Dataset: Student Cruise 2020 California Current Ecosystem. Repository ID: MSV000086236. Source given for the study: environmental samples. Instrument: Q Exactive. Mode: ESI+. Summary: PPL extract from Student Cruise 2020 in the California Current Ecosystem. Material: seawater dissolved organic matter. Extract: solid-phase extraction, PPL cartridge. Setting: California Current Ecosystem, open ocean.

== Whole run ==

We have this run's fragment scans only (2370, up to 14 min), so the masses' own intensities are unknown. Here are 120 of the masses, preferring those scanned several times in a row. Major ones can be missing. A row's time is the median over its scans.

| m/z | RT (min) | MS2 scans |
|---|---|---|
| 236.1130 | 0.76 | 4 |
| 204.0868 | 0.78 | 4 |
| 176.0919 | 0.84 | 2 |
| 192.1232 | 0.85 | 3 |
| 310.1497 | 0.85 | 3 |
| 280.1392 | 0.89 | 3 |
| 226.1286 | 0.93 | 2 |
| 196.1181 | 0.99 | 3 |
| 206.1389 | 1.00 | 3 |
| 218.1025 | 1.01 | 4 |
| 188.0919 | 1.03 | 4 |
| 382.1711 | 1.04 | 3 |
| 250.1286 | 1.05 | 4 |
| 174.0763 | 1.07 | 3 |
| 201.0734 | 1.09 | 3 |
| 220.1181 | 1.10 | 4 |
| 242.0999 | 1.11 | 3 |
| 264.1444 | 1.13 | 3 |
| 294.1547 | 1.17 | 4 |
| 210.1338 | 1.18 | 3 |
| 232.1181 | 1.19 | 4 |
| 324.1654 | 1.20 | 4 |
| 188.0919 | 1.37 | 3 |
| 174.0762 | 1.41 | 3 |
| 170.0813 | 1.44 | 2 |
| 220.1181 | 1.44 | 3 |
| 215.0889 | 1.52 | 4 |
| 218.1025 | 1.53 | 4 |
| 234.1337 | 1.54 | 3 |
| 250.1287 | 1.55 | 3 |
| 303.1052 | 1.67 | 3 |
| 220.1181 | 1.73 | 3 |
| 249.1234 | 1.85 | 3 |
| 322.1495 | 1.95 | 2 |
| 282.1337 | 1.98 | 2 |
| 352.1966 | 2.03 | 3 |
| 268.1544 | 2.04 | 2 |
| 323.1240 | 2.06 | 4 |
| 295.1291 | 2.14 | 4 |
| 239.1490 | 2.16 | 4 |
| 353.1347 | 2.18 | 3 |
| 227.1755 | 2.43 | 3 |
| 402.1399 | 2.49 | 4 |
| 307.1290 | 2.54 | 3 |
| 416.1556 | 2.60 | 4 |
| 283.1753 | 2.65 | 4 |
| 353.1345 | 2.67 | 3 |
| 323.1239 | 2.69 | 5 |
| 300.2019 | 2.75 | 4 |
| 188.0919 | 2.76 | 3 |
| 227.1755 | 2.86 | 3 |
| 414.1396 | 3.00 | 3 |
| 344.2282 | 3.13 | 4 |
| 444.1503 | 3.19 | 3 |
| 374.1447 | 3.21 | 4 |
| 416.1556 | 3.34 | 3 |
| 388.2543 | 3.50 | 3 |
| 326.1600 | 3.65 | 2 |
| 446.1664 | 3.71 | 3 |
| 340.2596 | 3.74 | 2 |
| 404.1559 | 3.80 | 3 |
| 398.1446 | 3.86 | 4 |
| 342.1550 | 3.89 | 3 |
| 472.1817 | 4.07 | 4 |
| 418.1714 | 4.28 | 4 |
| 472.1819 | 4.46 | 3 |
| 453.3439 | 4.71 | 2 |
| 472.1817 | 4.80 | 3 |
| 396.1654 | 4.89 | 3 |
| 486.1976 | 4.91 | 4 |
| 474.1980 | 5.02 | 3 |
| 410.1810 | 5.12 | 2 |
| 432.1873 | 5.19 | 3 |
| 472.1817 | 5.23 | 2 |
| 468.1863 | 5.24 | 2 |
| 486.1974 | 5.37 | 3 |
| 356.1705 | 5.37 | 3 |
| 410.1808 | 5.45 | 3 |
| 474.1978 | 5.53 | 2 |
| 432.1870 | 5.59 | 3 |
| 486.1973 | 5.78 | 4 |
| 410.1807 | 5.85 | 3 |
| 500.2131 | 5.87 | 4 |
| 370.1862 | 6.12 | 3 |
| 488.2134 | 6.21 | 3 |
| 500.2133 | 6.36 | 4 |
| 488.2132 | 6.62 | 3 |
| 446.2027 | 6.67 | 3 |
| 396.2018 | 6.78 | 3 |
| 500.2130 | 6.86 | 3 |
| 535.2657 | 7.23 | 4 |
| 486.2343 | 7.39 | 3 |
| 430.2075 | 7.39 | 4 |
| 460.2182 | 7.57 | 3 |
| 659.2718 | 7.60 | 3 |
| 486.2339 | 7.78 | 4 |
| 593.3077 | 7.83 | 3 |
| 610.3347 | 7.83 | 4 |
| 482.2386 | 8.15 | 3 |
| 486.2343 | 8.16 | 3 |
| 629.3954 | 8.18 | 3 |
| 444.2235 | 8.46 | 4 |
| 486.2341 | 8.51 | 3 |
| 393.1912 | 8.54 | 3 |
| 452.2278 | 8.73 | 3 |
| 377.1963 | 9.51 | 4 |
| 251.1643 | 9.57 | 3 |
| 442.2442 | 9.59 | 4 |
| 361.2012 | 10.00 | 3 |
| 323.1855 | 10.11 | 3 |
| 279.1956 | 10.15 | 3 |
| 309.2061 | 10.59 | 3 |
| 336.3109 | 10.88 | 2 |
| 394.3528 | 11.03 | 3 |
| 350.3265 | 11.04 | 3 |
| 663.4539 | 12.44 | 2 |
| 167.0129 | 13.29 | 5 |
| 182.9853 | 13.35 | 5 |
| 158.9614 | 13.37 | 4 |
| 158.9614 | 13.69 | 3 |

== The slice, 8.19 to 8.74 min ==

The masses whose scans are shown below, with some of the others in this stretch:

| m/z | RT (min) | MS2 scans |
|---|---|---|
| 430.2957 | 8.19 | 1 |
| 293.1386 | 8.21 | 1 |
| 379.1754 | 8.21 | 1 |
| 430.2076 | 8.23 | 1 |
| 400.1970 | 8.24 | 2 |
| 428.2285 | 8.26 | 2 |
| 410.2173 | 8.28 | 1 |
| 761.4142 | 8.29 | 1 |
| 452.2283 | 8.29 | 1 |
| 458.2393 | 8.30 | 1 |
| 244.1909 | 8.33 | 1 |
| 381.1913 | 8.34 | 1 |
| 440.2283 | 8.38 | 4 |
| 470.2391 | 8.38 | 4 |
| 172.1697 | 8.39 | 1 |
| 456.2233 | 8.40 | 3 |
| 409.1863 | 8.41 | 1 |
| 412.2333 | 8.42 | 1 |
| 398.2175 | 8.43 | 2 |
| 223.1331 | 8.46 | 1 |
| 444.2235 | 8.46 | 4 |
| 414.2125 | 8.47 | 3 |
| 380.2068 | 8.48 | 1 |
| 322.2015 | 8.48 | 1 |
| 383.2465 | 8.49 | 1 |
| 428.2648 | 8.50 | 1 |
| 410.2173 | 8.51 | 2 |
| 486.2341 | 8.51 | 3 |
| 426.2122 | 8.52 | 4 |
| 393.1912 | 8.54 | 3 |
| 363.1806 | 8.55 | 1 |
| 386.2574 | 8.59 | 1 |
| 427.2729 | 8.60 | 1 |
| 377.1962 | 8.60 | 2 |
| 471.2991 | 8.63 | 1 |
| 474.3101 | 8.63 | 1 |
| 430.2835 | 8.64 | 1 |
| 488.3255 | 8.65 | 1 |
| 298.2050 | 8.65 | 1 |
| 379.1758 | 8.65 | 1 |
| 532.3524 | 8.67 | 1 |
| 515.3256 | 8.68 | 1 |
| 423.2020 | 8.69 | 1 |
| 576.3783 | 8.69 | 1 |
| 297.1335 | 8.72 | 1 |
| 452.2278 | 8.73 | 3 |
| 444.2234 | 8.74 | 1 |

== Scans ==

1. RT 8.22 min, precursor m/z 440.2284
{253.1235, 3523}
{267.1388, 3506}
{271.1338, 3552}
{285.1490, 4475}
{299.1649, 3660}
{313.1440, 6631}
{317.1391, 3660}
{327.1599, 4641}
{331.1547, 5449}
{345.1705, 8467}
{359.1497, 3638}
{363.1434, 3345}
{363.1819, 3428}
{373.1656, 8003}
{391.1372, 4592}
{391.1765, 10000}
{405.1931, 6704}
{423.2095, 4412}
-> Ion C22H34NO8+, likely [M+NH4]+ of C22H30O8; structure open.
Peak formulas, by exact mass:
299.1649 C19H23O3+
313.1440 C19H21O4+
327.1599 C20H23O4+
331.1547 C19H23O5+
345.1705 C20H25O5+
359.1497 C20H23O6+
363.1819 C20H27O6+ loss of C2H7NO2
373.1656 C21H25O6+
391.1765 C21H27O7+
405.1931 C22H29O7+ loss of H2O + NH3

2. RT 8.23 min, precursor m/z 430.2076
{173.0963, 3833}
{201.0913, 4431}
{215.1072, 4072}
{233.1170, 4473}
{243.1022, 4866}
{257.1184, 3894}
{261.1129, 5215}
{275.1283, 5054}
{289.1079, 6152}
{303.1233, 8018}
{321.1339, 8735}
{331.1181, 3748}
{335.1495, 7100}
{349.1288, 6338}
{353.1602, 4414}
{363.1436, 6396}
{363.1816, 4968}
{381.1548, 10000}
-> Ion C20H32NO9+, likely [M+NH4]+ of C20H28O9; structure open.
Peak formulas, by exact mass:
173.0963 C12H13O+
201.0913 C13H13O2+
215.1072 C14H15O2+
303.1233 C17H19O5+
321.1339 C17H21O6+
331.1181 C18H19O6+
335.1495 C18H23O6+
349.1288 C18H21O7+
353.1602 C18H25O7+ loss of C2H7NO2
381.1548 C19H25O8+

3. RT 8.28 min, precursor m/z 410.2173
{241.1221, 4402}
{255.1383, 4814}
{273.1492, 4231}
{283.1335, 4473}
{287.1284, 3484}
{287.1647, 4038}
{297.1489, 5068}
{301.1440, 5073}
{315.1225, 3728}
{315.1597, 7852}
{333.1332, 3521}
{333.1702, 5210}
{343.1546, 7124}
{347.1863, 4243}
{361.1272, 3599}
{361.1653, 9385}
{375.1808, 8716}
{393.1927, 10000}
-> Ion C21H32NO7+, likely [M+NH4]+ of C21H28O7; structure open.
Peak formulas, by exact mass:
273.1492 C17H21O3+
283.1335 C18H19O3+
287.1647 C18H23O3+
297.1489 C19H21O3+
301.1440 C18H21O4+
315.1597 C19H23O4+
333.1702 C19H25O5+ loss of C2H7NO2
343.1546 C20H23O5+
347.1863 C20H27O5+ loss of CH5NO2
361.1653 C20H25O6+
375.1808 C21H27O6+ loss of H2O + NH3
393.1927 C21H29O7+ loss of NH3

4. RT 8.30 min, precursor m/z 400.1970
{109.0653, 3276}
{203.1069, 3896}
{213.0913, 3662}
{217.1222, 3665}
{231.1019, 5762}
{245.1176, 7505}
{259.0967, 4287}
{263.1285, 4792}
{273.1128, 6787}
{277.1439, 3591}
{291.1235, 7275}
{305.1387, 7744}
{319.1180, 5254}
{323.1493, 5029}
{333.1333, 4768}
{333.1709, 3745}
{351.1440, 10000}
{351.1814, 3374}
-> Ion C19H30NO8+, likely [M+NH4]+ of C19H26O8; structure open.
Peak formulas, by exact mass:
109.0653 C7H9O+
203.1069 C13H15O2+
213.0913 C14H13O2+
217.1222 C14H17O2+
263.1285 C15H19O4+
273.1128 C16H17O4+
277.1439 C16H21O4+
291.1235 C16H19O5+
305.1387 C17H21O5+
319.1180 C17H19O6+
323.1493 C17H23O6+ loss of C2H7NO2
351.1440 C18H23O7+

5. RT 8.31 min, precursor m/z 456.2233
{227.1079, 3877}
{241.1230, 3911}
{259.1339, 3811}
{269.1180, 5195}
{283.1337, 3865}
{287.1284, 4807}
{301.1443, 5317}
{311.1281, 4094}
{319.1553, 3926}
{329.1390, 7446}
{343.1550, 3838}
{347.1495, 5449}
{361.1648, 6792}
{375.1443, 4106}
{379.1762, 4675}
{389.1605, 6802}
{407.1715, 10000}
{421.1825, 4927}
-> Ion C22H34NO9+, likely [M+NH4]+ of C22H30O9; structure open.
Peak formulas, by exact mass:
227.1079 C15H15O2+
241.1230 C16H17O2+
259.1339 C16H19O3+
311.1281 C19H19O4+
319.1553 C18H23O5+
329.1390 C19H21O5+
343.1550 C20H23O5+
347.1495 C19H23O6+
361.1648 C20H25O6+
375.1443 C20H23O7+
379.1762 C20H27O7+ loss of C2H7NO2
389.1605 C21H25O7+
407.1715 C21H27O8+

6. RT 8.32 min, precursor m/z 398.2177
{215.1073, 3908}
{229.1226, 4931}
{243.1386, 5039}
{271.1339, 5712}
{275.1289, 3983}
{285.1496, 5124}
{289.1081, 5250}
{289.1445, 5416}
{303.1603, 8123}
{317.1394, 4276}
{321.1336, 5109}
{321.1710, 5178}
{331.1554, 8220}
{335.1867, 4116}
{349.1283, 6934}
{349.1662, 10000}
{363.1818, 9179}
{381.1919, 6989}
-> Ion C20H32NO7+, likely [M+NH4]+ of C20H28O7; structure open.
Peak formulas, by exact mass:
215.1073 C14H15O2+
271.1339 C17H19O3+
285.1496 C18H21O3+
289.1445 C17H21O4+
303.1603 C18H23O4+
317.1394 C18H21O5+
321.1336 C17H21O6+
321.1710 C18H25O5+ loss of C2H7NO2
331.1554 C19H23O5+
335.1867 C19H27O5+ loss of CH5NO2
349.1662 C19H25O6+
363.1818 C20H27O6+ loss of H2O + NH3
381.1919 C20H29O7+ loss of NH3

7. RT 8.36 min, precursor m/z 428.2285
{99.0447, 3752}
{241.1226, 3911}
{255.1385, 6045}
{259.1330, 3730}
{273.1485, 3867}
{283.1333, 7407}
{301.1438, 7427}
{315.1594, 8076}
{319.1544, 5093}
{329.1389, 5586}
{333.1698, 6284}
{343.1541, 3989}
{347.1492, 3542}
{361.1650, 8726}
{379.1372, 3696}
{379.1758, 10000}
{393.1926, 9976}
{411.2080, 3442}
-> Ion C21H34NO8+, likely [M+NH4]+ of C21H30O8; structure open.
Peak formulas, by exact mass:
99.0447 C5H7O2+
283.1333 C18H19O3+
301.1438 C18H21O4+
315.1594 C19H23O4+
319.1544 C18H23O5+
329.1389 C19H21O5+
333.1698 C19H25O5+
347.1492 C19H23O6+
361.1650 C20H25O6+
379.1758 C20H27O7+
393.1926 C21H29O7+ loss of H2O + NH3

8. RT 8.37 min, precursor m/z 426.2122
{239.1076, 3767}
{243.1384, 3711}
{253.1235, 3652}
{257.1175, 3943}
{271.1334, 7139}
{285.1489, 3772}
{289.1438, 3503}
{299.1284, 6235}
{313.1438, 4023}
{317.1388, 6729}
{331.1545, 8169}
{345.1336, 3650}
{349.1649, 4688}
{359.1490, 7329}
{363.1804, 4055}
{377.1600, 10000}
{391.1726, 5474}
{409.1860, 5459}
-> Ion C21H32NO8+, likely [M+NH4]+ of C21H28O8; structure open.
Peak formulas, by exact mass:
243.1384 C16H19O2+
285.1489 C18H21O3+
289.1438 C17H21O4+
299.1284 C18H19O4+
313.1438 C19H21O4+
317.1388 C18H21O5+
331.1545 C19H23O5+
345.1336 C19H21O6+
349.1649 C19H25O6+ loss of C2H7NO2
363.1804 C20H27O6+ loss of CH5NO2
377.1600 C20H25O7+
409.1860 C21H29O8+ loss of NH3

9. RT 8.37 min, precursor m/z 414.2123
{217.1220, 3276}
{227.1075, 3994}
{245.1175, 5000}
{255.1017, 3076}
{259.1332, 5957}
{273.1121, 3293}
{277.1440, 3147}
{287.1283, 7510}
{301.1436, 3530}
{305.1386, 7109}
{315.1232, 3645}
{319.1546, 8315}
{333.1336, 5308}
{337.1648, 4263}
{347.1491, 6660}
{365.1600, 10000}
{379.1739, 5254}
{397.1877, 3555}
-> Ion C20H32NO8+, likely [M+NH4]+ of C20H28O8; structure open.
Peak formulas, by exact mass:
227.1075 C15H15O2+
277.1440 C16H21O4+
287.1283 C17H19O4+
301.1436 C18H21O4+
305.1386 C17H21O5+
315.1232 C18H19O5+
319.1546 C18H23O5+
333.1336 C18H21O6+
337.1648 C18H25O6+ loss of C2H7NO2
347.1491 C19H23O6+
365.1600 C19H25O7+
397.1877 C20H29O8+ loss of NH3

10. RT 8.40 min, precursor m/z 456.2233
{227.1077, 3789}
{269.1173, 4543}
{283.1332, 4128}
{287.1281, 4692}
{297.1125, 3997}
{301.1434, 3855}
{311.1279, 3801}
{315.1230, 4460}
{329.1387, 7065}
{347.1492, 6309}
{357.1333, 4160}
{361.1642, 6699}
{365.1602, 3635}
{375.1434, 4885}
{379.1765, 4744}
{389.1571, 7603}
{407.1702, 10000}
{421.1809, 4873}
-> Ion C22H34NO9+, likely [M+NH4]+ of C22H30O9; structure open.
Peak formulas, by exact mass:
227.1077 C15H15O2+
329.1387 C19H21O5+
347.1492 C19H23O6+
365.1602 C19H25O7+ loss of C3H9NO2
379.1765 C20H27O7+ loss of C2H7NO2
407.1702 C21H27O8+

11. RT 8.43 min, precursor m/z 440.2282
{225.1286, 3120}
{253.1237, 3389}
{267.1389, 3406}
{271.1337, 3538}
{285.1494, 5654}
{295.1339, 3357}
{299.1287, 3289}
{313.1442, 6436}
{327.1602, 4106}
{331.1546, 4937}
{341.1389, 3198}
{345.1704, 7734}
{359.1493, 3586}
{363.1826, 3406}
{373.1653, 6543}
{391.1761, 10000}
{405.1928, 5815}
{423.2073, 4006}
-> Ion C22H34NO8+, likely [M+NH4]+ of C22H30O8; structure open.
Peak formulas, by exact mass:
225.1286 C16H17O+
295.1339 C19H19O3+
313.1442 C19H21O4+
327.1602 C20H23O4+
331.1546 C19H23O5+
341.1389 C20H21O5+
345.1704 C20H25O5+
359.1493 C20H23O6+
363.1826 C20H27O6+ loss of C2H7NO2
373.1653 C21H25O6+
391.1761 C21H27O7+
405.1928 C22H29O7+ loss of H2O + NH3

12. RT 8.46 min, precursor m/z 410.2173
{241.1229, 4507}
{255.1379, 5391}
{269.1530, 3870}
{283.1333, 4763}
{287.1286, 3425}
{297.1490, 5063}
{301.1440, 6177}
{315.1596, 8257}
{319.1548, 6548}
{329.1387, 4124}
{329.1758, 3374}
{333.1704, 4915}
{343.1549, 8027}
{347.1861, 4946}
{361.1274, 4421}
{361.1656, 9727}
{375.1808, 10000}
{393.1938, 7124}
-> Ion C21H32NO7+, likely [M+NH4]+ of C21H28O7; structure open.
Peak formulas, by exact mass:
283.1333 C18H19O3+
297.1490 C19H21O3+
301.1440 C18H21O4+
315.1596 C19H23O4+
319.1548 C18H23O5+ loss of C3H9NO2
329.1387 C19H21O5+
329.1758 C20H25O4+
333.1704 C19H25O5+ loss of C2H7NO2
343.1549 C20H23O5+
347.1861 C20H27O5+ loss of CH5NO2
361.1656 C20H25O6+
375.1808 C21H27O6+ loss of H2O + NH3

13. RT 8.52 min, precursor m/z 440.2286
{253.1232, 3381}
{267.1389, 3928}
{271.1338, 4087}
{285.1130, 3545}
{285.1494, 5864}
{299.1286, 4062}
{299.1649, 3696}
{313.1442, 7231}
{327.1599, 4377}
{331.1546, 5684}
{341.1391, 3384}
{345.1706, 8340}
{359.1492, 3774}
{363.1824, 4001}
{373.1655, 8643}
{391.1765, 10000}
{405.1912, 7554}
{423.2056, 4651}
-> Ion C22H34NO8+, likely [M+NH4]+ of C22H30O8; structure open.
Peak formulas, by exact mass:
299.1649 C19H23O3+
313.1442 C19H21O4+
327.1599 C20H23O4+
331.1546 C19H23O5+
341.1391 C20H21O5+
345.1706 C20H25O5+
359.1492 C20H23O6+
363.1824 C20H27O6+ loss of C2H7NO2
373.1655 C21H25O6+
391.1765 C21H27O7+
405.1912 C22H29O7+ loss of H2O + NH3

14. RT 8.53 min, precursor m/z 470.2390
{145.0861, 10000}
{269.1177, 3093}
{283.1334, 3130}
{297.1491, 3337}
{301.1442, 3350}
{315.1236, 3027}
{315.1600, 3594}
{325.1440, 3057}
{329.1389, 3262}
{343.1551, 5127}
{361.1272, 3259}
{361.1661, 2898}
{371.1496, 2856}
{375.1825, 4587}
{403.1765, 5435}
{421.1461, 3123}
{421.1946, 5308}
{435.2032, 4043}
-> Ion C23H36NO9+, likely [M+NH4]+ of C23H32O9; structure open.
Peak formulas, by exact mass:
145.0861 C7H13O3+
325.1440 C20H21O4+
343.1551 C20H23O5+
361.1661 C20H25O6+
371.1496 C21H23O6+
375.1825 C21H27O6+
403.1765 C22H27O7+
435.2032 C23H31O8+ loss of H2O + NH3

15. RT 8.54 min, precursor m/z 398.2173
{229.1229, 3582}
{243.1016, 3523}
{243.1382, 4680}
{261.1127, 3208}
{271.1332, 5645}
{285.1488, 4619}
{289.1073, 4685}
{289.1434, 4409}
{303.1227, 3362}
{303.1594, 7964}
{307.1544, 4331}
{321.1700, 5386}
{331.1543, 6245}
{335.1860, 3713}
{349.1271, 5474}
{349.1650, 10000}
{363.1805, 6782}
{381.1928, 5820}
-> Ion C20H32NO7+, likely [M+NH4]+ of C20H28O7; structure open.
Peak formulas, by exact mass:
271.1332 C17H19O3+
285.1488 C18H21O3+
303.1594 C18H23O4+
307.1544 C17H23O5+ loss of C3H9NO2
321.1700 C18H25O5+ loss of C2H7NO2
331.1543 C19H23O5+
335.1860 C19H27O5+ loss of CH5NO2
349.1650 C19H25O6+
363.1805 C20H27O6+ loss of H2O + NH3
381.1928 C20H29O7+ loss of NH3

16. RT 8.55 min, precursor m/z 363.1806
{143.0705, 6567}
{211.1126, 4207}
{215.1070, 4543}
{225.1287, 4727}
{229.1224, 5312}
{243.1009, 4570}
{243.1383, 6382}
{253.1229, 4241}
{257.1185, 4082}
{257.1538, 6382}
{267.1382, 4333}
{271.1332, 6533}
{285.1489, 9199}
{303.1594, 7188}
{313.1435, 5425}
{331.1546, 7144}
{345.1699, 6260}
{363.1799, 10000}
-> The ion is C20H27O6+.
Peak formulas, by exact mass:
143.0705 C7H11O3+
211.1126 C15H15O+
215.1070 C14H15O2+
225.1287 C16H17O+
229.1224 C15H17O2+
243.1383 C16H19O2+
253.1229 C17H17O2+
257.1185 C16H17O3+
257.1538 C17H21O2+
267.1382 C18H19O2+
271.1332 C17H19O3+ loss of C3H8O3
285.1489 C18H21O3+ loss of C2H6O3
303.1594 C18H23O4+ loss of C2H4O2
331.1546 C19H23O5+ loss of CH4O
345.1699 C20H25O5+ loss of H2O
363.1799 C20H27O6+ (precursor)

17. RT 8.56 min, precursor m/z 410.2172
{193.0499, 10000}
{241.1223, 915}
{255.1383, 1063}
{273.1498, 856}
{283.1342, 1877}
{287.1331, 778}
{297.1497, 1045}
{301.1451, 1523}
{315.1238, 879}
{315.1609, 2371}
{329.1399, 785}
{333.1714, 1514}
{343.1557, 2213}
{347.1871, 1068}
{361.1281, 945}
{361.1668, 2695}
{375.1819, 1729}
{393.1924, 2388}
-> Ion C21H32NO7+, likely [M+NH4]+ of C21H28O7; structure open.
Peak formulas, by exact mass:
193.0499 C10H9O4+
273.1498 C17H21O3+
283.1342 C18H19O3+
297.1497 C19H21O3+
301.1451 C18H21O4+
315.1238 C18H19O5+
315.1609 C19H23O4+
329.1399 C19H21O5+
333.1714 C19H25O5+ loss of C2H7NO2
343.1557 C20H23O5+
347.1871 C20H27O5+ loss of CH5NO2
361.1668 C20H25O6+
375.1819 C21H27O6+ loss of H2O + NH3
393.1924 C21H29O7+ loss of NH3

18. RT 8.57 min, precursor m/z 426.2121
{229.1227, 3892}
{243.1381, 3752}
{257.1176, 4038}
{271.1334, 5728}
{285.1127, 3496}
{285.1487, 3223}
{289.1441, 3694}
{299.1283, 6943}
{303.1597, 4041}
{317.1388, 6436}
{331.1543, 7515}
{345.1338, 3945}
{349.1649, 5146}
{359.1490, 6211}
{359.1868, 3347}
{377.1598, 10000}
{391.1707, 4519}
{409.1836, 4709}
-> Ion C21H32NO8+, likely [M+NH4]+ of C21H28O8; structure open.
Peak formulas, by exact mass:
229.1227 C15H17O2+
243.1381 C16H19O2+
285.1487 C18H21O3+
289.1441 C17H21O4+
299.1283 C18H19O4+
303.1597 C18H23O4+
317.1388 C18H21O5+
331.1543 C19H23O5+
345.1338 C19H21O6+
349.1649 C19H25O6+ loss of C2H7NO2
377.1598 C20H25O7+

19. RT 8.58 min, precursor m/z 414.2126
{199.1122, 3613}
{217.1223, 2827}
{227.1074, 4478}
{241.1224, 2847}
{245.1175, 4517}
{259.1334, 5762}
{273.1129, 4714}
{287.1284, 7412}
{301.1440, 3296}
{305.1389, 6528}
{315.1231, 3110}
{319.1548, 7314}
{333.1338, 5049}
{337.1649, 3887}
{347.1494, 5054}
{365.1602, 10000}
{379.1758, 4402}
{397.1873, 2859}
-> Ion C20H32NO8+, likely [M+NH4]+ of C20H28O8; structure open.
Peak formulas, by exact mass:
199.1122 C14H15O+
217.1223 C14H17O2+
227.1074 C15H15O2+
287.1284 C17H19O4+
301.1440 C18H21O4+
305.1389 C17H21O5+
315.1231 C18H19O5+
319.1548 C18H23O5+
333.1338 C18H21O6+
337.1649 C18H25O6+ loss of C2H7NO2
347.1494 C19H23O6+
365.1602 C19H25O7+
379.1758 C20H27O7+ loss of H2O + NH3
397.1873 C20H29O8+ loss of NH3

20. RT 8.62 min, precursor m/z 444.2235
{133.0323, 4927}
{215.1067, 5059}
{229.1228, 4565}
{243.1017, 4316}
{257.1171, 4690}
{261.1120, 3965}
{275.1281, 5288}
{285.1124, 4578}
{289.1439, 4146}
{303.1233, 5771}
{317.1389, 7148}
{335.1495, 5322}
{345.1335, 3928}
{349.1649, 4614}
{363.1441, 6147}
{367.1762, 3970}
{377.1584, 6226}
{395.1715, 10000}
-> The ion is C21H34NO9+.
Peak formulas, by exact mass:
215.1067 C14H15O2+
229.1228 C15H17O2+
243.1017 C15H15O3+
317.1389 C18H21O5+
335.1495 C18H23O6+
345.1335 C19H21O6+
349.1649 C19H25O6+
363.1441 C19H23O7+
367.1762 C19H27O7+ loss of C2H7NO2
395.1715 C20H27O8+

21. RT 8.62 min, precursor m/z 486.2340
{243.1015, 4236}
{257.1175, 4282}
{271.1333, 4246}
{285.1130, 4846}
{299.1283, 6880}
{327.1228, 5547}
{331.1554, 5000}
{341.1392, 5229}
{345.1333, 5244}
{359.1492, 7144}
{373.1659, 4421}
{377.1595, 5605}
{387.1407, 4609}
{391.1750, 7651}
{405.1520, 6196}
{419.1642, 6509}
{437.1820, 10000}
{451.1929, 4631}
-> Ion C23H36NO10+, likely [M+NH4]+ of C23H32O10; structure open.

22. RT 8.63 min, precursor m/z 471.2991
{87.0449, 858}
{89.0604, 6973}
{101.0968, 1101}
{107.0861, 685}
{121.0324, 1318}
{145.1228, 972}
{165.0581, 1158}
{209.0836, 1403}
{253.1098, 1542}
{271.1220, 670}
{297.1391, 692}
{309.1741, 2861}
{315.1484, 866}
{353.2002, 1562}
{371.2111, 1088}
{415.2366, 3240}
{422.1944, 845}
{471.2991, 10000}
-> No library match. Formula: undetermined. Low-mass fragments fit 145.1228 C8H17O2+, 107.0861 C8H11+, 101.0968 C6H13O+, 89.0604 C4H9O2+, 87.0449 C4H7O2+. Possible markers: 89.0604 (polyethylene glycol unit).

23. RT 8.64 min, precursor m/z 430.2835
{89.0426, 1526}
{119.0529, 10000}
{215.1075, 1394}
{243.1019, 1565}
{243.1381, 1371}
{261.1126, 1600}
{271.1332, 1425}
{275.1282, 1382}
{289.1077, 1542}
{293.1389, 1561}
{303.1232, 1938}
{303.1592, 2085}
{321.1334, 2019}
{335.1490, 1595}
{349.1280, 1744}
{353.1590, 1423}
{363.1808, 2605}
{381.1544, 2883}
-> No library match. Formula: undetermined.

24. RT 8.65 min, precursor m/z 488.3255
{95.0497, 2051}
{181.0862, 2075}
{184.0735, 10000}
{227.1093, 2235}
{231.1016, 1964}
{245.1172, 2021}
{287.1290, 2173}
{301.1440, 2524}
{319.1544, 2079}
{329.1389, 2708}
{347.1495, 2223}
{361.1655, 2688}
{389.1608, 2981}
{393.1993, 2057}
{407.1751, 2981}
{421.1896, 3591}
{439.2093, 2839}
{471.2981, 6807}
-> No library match. Formula: undetermined. Low-mass fragments fit 95.0497 C6H7O+.

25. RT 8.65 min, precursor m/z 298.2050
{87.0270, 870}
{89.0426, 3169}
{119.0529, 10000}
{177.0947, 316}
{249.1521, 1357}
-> Ion formula probably C13H32NO4S+.
Peak formulas, by exact mass:
87.0270 C4H7S+
89.0426 C4H9S+
119.0529 C5H11OS+
249.1521 C12H25O3S+

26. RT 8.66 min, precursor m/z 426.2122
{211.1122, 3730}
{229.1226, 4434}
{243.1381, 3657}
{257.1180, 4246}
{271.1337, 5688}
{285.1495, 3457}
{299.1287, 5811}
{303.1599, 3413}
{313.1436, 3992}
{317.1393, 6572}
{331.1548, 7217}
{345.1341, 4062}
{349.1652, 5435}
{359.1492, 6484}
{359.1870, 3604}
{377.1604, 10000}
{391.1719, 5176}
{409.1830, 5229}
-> Ion C21H32NO8+, likely [M+NH4]+ of C21H28O8; structure open.
Peak formulas, by exact mass:
211.1122 C15H15O+
229.1226 C15H17O2+
243.1381 C16H19O2+
285.1495 C18H21O3+
299.1287 C18H19O4+
303.1599 C18H23O4+
313.1436 C19H21O4+
317.1393 C18H21O5+
331.1548 C19H23O5+
345.1341 C19H21O6+
349.1652 C19H25O6+ loss of C2H7NO2
359.1492 C20H23O6+
377.1604 C20H25O7+

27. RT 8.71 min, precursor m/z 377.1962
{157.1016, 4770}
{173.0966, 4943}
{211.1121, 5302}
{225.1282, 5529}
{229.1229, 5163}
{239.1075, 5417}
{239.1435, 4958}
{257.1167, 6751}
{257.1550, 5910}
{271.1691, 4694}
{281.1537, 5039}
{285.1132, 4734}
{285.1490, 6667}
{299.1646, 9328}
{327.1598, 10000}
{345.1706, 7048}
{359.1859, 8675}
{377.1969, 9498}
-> The ion is C21H29O6+. May be an in-source fragment.
Peak formulas, by exact mass:
157.1016 C12H13+
173.0966 C12H13O+
211.1121 C15H15O+
225.1282 C16H17O+
229.1229 C15H17O2+
239.1435 C17H19O+
257.1550 C17H21O2+
281.1537 C19H21O2+
285.1490 C18H21O3+ loss of C3H8O3
299.1646 C19H23O3+ loss of C2H6O3
327.1598 C20H23O4+
345.1706 C20H25O5+ loss of CH4O
359.1859 C21H27O5+ loss of H2O
377.1969 C21H29O6+ (precursor)

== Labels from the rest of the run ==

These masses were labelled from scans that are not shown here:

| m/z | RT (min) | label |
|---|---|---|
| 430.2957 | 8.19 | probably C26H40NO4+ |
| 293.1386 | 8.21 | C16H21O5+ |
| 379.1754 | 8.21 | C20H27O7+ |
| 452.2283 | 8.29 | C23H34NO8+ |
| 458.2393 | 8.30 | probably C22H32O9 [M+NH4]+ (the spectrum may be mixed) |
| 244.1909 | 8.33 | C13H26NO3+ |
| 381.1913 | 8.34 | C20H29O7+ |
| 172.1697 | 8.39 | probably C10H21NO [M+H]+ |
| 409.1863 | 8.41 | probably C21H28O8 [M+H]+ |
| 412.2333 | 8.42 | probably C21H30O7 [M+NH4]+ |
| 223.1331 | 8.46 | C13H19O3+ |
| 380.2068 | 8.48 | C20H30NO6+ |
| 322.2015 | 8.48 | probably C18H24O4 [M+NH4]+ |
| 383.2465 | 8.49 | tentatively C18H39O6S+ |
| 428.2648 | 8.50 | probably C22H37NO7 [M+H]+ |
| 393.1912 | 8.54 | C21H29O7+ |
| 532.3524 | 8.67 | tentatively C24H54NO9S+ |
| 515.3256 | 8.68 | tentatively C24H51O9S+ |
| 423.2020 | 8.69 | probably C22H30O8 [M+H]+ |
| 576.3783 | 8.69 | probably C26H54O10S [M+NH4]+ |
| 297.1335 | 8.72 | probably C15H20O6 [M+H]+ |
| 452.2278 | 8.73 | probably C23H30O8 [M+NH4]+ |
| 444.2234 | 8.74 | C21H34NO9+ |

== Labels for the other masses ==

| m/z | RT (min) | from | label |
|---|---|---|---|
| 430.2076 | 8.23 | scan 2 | probably C20H28O9 [M+NH4]+ |
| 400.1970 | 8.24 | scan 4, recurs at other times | probably C19H26O8 [M+NH4]+ (perhaps background, or a peak's tail) |
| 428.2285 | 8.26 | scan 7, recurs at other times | probably C21H30O8 [M+NH4]+ (perhaps background, or a peak's tail) |
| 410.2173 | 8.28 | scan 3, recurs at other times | probably C21H28O7 [M+NH4]+ (perhaps background, or a peak's tail) |
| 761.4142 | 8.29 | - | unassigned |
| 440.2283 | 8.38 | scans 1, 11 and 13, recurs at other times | probably C22H30O8 [M+NH4]+ (perhaps background, or a peak's tail) |
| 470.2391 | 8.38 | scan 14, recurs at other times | probably C23H32O9 [M+NH4]+ (perhaps background, or a peak's tail) |
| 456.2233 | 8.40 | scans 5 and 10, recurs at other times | probably C22H30O9 [M+NH4]+ (perhaps background, or a peak's tail) |
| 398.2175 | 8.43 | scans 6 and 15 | probably C20H28O7 [M+NH4]+ |
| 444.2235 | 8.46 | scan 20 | C21H34NO9+ |
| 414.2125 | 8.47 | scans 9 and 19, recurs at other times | probably C20H28O8 [M+NH4]+ (perhaps background, or a peak's tail) |
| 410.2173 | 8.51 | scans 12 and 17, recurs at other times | probably C21H28O7 [M+NH4]+ (perhaps background, or a peak's tail) |
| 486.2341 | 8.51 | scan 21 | probably C23H32O10 [M+NH4]+ |
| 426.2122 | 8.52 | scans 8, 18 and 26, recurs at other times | probably C21H28O8 [M+NH4]+ (perhaps background, or a peak's tail) |
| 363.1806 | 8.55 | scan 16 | C20H27O6+ |
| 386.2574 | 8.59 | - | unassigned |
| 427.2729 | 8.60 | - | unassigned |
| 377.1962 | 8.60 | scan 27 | C21H29O6+ |
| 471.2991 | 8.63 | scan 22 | unassigned |
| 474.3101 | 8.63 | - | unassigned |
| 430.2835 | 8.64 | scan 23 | unassigned |
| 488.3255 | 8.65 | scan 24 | unassigned |
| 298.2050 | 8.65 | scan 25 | tentatively C13H32NO4S+ |
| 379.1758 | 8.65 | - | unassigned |